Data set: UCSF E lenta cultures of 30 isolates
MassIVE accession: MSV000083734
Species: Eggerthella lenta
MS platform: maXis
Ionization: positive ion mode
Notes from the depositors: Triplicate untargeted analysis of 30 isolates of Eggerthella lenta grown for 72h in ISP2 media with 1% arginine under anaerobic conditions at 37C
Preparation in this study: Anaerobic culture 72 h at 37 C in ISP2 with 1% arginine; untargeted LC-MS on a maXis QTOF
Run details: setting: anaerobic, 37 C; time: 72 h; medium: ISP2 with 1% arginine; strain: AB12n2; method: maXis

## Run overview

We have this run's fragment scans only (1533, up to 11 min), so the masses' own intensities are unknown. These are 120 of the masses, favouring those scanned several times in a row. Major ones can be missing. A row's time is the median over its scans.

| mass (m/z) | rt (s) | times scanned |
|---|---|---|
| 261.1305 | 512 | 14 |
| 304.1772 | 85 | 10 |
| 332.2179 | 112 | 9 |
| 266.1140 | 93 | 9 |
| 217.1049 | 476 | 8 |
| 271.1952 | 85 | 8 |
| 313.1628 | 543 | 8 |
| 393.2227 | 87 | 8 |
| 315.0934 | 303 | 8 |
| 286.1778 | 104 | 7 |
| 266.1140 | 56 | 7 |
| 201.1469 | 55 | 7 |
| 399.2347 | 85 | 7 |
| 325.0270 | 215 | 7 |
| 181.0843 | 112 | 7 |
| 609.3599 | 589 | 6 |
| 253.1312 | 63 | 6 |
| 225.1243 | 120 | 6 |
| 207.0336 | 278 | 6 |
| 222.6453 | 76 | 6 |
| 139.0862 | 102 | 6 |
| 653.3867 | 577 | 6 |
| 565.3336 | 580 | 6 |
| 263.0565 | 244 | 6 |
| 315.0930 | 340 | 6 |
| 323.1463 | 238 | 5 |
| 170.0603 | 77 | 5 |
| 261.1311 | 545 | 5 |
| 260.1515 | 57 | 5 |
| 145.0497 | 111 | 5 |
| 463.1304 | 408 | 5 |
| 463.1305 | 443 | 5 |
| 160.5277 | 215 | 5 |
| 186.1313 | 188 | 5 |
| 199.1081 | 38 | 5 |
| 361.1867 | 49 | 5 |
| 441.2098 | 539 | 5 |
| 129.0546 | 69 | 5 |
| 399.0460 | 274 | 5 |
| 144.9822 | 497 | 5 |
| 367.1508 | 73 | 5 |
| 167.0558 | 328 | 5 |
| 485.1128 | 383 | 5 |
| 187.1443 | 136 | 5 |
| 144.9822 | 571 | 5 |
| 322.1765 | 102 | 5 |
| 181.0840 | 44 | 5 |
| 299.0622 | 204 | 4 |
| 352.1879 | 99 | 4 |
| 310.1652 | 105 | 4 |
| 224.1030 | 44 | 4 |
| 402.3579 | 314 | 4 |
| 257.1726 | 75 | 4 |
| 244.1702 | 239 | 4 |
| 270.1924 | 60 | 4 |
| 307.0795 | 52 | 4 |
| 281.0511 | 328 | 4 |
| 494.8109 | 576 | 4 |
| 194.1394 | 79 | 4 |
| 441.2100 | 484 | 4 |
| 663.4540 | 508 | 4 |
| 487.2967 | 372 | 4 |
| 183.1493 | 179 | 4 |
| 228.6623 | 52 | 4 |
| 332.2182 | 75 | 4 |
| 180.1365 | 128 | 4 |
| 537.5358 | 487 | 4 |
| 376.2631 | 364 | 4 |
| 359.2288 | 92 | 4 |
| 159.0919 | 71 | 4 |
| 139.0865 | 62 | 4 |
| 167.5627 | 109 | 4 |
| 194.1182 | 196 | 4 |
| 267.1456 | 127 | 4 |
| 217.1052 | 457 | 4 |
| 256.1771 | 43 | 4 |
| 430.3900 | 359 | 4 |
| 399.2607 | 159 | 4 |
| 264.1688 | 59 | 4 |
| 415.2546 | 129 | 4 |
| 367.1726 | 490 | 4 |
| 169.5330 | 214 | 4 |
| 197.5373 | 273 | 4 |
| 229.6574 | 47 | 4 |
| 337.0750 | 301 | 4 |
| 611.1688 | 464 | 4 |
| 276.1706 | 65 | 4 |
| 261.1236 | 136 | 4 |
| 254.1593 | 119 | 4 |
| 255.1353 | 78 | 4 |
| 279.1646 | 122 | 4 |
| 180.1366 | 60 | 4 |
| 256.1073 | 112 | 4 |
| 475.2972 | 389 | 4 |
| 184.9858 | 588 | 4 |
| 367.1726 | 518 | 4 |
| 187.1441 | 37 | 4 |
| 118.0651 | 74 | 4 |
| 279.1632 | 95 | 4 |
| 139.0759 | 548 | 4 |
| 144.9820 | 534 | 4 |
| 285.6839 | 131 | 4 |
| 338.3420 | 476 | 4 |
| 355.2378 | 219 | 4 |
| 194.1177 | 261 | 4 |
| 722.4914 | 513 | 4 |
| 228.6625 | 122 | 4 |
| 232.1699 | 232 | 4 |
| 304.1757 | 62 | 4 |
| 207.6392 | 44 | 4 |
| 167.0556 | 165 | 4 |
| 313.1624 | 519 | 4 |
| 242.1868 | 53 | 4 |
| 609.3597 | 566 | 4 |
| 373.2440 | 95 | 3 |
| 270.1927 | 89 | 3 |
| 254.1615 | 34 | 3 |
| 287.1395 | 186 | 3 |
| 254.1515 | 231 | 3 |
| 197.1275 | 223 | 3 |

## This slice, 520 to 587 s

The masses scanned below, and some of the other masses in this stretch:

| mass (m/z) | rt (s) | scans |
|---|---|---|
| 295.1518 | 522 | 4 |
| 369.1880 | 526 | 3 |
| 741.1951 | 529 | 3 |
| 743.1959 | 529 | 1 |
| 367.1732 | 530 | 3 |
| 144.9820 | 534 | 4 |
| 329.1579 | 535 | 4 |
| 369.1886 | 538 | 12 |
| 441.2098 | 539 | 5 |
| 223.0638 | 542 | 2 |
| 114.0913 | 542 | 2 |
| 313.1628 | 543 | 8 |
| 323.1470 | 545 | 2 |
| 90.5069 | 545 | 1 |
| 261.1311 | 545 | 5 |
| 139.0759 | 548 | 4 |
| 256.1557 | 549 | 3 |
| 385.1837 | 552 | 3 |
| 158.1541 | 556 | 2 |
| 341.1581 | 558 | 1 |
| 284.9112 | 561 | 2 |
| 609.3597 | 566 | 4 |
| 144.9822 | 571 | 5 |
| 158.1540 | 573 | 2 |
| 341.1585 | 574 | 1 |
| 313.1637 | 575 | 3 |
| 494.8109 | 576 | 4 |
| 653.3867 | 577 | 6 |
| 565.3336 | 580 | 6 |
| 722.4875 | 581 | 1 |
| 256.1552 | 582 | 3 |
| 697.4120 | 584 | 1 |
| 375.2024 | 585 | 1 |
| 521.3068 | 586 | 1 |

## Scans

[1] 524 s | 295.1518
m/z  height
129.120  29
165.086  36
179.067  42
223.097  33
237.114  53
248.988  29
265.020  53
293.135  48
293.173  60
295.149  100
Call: No formula scored well. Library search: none.

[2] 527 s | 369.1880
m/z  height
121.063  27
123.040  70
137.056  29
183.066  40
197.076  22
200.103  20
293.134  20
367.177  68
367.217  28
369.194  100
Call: No formula scored well. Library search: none.

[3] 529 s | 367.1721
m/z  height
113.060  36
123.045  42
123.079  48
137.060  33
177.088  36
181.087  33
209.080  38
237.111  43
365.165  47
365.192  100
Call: Tentative composition C19H23N6S+. A better scan would help confirm this. Some main peaks are unassigned, so the spectrum may be mixed.

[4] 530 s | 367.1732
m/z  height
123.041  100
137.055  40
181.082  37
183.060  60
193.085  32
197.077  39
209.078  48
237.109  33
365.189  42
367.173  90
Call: Tentative composition C17H28NaO7+. This spectrum alone may not be enough to confirm it.

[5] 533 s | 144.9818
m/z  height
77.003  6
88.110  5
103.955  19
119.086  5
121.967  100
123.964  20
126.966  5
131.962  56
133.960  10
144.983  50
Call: Reads as inorganic or metal-containing ion.

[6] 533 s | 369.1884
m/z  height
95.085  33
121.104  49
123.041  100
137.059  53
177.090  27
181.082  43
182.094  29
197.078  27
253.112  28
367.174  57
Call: Fragments with one fitting formula: 95.085 C7H11+. No formula scored well. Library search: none.

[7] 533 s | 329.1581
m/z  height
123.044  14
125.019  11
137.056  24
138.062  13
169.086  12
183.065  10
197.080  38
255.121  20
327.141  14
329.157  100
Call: Tentative composition C14H26NaO7+. This ion alone may not settle the call.

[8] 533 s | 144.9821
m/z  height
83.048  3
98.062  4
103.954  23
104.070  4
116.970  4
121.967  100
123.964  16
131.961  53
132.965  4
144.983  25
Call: Reads as inorganic or metal-containing ion.

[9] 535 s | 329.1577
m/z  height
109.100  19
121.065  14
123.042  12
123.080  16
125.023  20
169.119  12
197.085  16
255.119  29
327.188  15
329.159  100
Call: Tentative composition C14H26NaO7+. This ion alone may not settle the call.

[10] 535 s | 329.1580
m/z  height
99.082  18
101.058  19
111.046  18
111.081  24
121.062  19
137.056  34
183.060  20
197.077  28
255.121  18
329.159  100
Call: Tentative composition C14H26NaO7+. This ion alone may not settle the call.

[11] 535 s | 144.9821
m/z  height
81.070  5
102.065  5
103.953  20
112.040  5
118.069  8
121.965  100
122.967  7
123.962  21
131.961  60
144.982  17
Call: Reads as inorganic or metal-containing ion.

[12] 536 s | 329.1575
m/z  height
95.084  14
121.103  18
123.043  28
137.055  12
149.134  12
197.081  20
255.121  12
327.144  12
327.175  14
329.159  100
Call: Tentative composition C14H26NaO7+. This ion alone may not settle the call.

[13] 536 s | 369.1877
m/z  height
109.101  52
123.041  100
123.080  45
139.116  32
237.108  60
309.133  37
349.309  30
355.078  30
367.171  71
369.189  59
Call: Fragments with one fitting formula: 109.101 C8H13+. No formula scored well. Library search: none.

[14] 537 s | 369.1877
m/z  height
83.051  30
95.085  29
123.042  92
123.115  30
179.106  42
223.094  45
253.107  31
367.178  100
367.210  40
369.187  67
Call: Fragments with one fitting formula: 95.085 C7H11+. No formula scored well. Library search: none.

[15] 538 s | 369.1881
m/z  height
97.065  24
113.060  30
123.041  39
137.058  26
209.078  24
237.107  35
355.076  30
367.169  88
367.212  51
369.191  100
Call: Fragments with one fitting formula: 113.060 C6H9O2+, 97.065 C6H9O+. No formula scored well. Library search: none.

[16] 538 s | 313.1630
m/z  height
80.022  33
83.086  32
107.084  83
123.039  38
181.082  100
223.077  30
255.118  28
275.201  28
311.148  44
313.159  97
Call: Fragments with one fitting formula: 83.086 C6H11+. No formula scored well. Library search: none.

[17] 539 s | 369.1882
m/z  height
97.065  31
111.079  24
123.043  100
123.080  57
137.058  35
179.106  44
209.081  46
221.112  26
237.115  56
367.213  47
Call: Fragments with one fitting formula: 97.065 C6H9O+. No formula scored well. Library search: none.

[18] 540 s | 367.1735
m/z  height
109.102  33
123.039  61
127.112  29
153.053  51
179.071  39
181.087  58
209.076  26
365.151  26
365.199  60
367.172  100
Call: Fragments with one fitting formula: 109.102 C8H13+. No formula scored well. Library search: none.

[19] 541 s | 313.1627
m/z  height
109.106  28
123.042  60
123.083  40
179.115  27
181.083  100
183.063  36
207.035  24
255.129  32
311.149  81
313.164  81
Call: Tentative composition C14H26NaO6+. This spectrum alone may not be enough to confirm it.

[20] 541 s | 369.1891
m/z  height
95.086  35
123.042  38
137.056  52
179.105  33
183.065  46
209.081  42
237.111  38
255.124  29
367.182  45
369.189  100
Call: Tentative composition C19H29O7+. This spectrum alone may not be enough to confirm it. Some main peaks are unassigned, so the spectrum may be mixed.

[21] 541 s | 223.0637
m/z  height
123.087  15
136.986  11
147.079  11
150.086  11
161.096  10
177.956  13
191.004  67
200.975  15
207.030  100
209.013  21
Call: No formula scored well. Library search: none.

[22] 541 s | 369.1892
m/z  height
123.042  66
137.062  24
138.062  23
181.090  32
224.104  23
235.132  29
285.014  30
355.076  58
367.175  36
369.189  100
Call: Tentative composition C19H29O7+. This spectrum alone may not be enough to confirm it. Some main peaks are unassigned, so the spectrum may be mixed.

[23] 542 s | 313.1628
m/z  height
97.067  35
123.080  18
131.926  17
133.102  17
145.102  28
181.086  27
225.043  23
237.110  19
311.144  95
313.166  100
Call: Fragments with one fitting formula: 145.102 C11H13+, 133.102 C10H13+. No formula scored well. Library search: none.

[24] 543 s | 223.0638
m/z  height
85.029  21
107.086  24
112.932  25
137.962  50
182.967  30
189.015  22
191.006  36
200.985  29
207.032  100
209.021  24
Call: Fragments with one fitting formula: 107.086 C8H11+, 85.029 C4H5O2+. No formula scored well. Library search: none.

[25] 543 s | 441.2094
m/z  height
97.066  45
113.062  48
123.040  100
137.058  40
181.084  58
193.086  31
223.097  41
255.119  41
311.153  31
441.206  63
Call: Fragments with one fitting formula: 97.066 C6H9O+. No formula scored well. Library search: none.

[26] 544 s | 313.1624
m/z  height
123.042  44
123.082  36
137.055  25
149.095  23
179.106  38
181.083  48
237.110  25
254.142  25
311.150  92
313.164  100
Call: Fragments with one fitting formula: 123.082 C8H11O+. No formula scored well. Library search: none.

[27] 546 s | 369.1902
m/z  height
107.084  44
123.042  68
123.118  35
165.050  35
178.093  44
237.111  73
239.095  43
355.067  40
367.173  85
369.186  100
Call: Fragments with one fitting formula: 123.118 C9H15+. No formula scored well. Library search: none.

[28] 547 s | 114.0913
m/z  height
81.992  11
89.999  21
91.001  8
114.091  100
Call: Ion formula C6H12NO+; adduct and structure open. A better scan would help confirm this.

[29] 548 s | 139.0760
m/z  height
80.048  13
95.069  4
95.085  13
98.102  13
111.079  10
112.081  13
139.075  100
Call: Tentative composition C8H11O2+.

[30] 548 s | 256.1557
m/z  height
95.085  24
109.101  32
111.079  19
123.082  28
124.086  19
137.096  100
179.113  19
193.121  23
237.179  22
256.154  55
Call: Tentative composition C13H22NO4+.

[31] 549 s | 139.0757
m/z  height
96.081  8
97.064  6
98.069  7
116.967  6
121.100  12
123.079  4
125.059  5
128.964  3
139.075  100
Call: Ion C8H11O2+, likely [M+H]+ of C8H10O2; structure open.

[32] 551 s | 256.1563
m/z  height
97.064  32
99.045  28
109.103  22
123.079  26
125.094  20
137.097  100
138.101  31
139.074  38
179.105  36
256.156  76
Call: Tentative composition C13H22NO4+. A better scan would help confirm this.

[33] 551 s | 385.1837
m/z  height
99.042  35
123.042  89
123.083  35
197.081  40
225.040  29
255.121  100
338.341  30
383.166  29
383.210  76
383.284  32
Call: Tentative composition C19H29O8+. A better scan would help confirm this. Some main peaks are unassigned, so the spectrum may be mixed.

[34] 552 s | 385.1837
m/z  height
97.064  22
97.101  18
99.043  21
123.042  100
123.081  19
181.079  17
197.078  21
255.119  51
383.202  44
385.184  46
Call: Tentative composition C19H29O8+. A better scan would help confirm this. Some main peaks are unassigned, so the spectrum may be mixed.

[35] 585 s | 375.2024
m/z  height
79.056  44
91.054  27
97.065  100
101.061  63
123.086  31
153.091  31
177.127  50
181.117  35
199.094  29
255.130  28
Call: Tentative composition C18H31O8+.

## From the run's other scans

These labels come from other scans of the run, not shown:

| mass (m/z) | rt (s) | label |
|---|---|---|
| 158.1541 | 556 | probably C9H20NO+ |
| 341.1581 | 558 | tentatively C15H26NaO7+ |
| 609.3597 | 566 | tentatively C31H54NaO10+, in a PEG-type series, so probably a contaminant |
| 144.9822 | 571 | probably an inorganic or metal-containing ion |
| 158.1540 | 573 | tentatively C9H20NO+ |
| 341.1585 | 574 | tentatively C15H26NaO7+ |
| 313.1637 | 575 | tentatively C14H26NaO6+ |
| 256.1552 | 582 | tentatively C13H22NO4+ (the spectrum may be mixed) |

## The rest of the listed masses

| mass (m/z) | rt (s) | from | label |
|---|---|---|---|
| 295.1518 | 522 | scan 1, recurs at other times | unknown (perhaps background, or a peak's tail) |
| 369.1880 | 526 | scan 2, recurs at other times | unknown (perhaps background, or a peak's tail) |
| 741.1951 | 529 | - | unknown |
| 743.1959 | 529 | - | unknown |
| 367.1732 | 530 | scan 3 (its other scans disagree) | tentatively C19H23N6S+ (the spectrum may be mixed) |
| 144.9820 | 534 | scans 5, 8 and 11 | probably an inorganic or metal-containing ion |
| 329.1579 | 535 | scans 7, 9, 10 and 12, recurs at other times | tentatively C14H26NaO7+ (perhaps background, or a peak's tail) |
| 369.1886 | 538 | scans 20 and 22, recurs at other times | tentatively C19H29O7+ (the spectrum may be mixed) (perhaps background, or a peak's tail) |
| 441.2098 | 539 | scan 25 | unknown |
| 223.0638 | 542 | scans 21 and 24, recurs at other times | unknown (perhaps background, or a peak's tail) |
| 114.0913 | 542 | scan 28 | probably C6H12NO+ |
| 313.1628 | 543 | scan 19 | tentatively C14H26NaO6+ |
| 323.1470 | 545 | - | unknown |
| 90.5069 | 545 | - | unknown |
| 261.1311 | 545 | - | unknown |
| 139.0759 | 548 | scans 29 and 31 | probably C8H10O2 [M+H]+ |
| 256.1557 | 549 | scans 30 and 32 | tentatively C13H22NO4+ |
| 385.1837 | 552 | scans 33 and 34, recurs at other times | tentatively C19H29O8+ (the spectrum may be mixed) (perhaps background, or a peak's tail) |
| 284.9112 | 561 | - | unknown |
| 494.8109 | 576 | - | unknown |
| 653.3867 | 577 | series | likely an ethoxylated polymer, one of a series 44.026 Da apart in neutral mass |
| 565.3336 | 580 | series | likely an ethoxylated polymer, one of a series 44.026 Da apart in neutral mass |
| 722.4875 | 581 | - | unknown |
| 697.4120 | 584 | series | likely an ethoxylated polymer, one of a series 44.026 Da apart in neutral mass |
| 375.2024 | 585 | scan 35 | tentatively C18H31O8+ |
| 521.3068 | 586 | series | likely an ethoxylated polymer, one of a series 44.026 Da apart in neutral mass |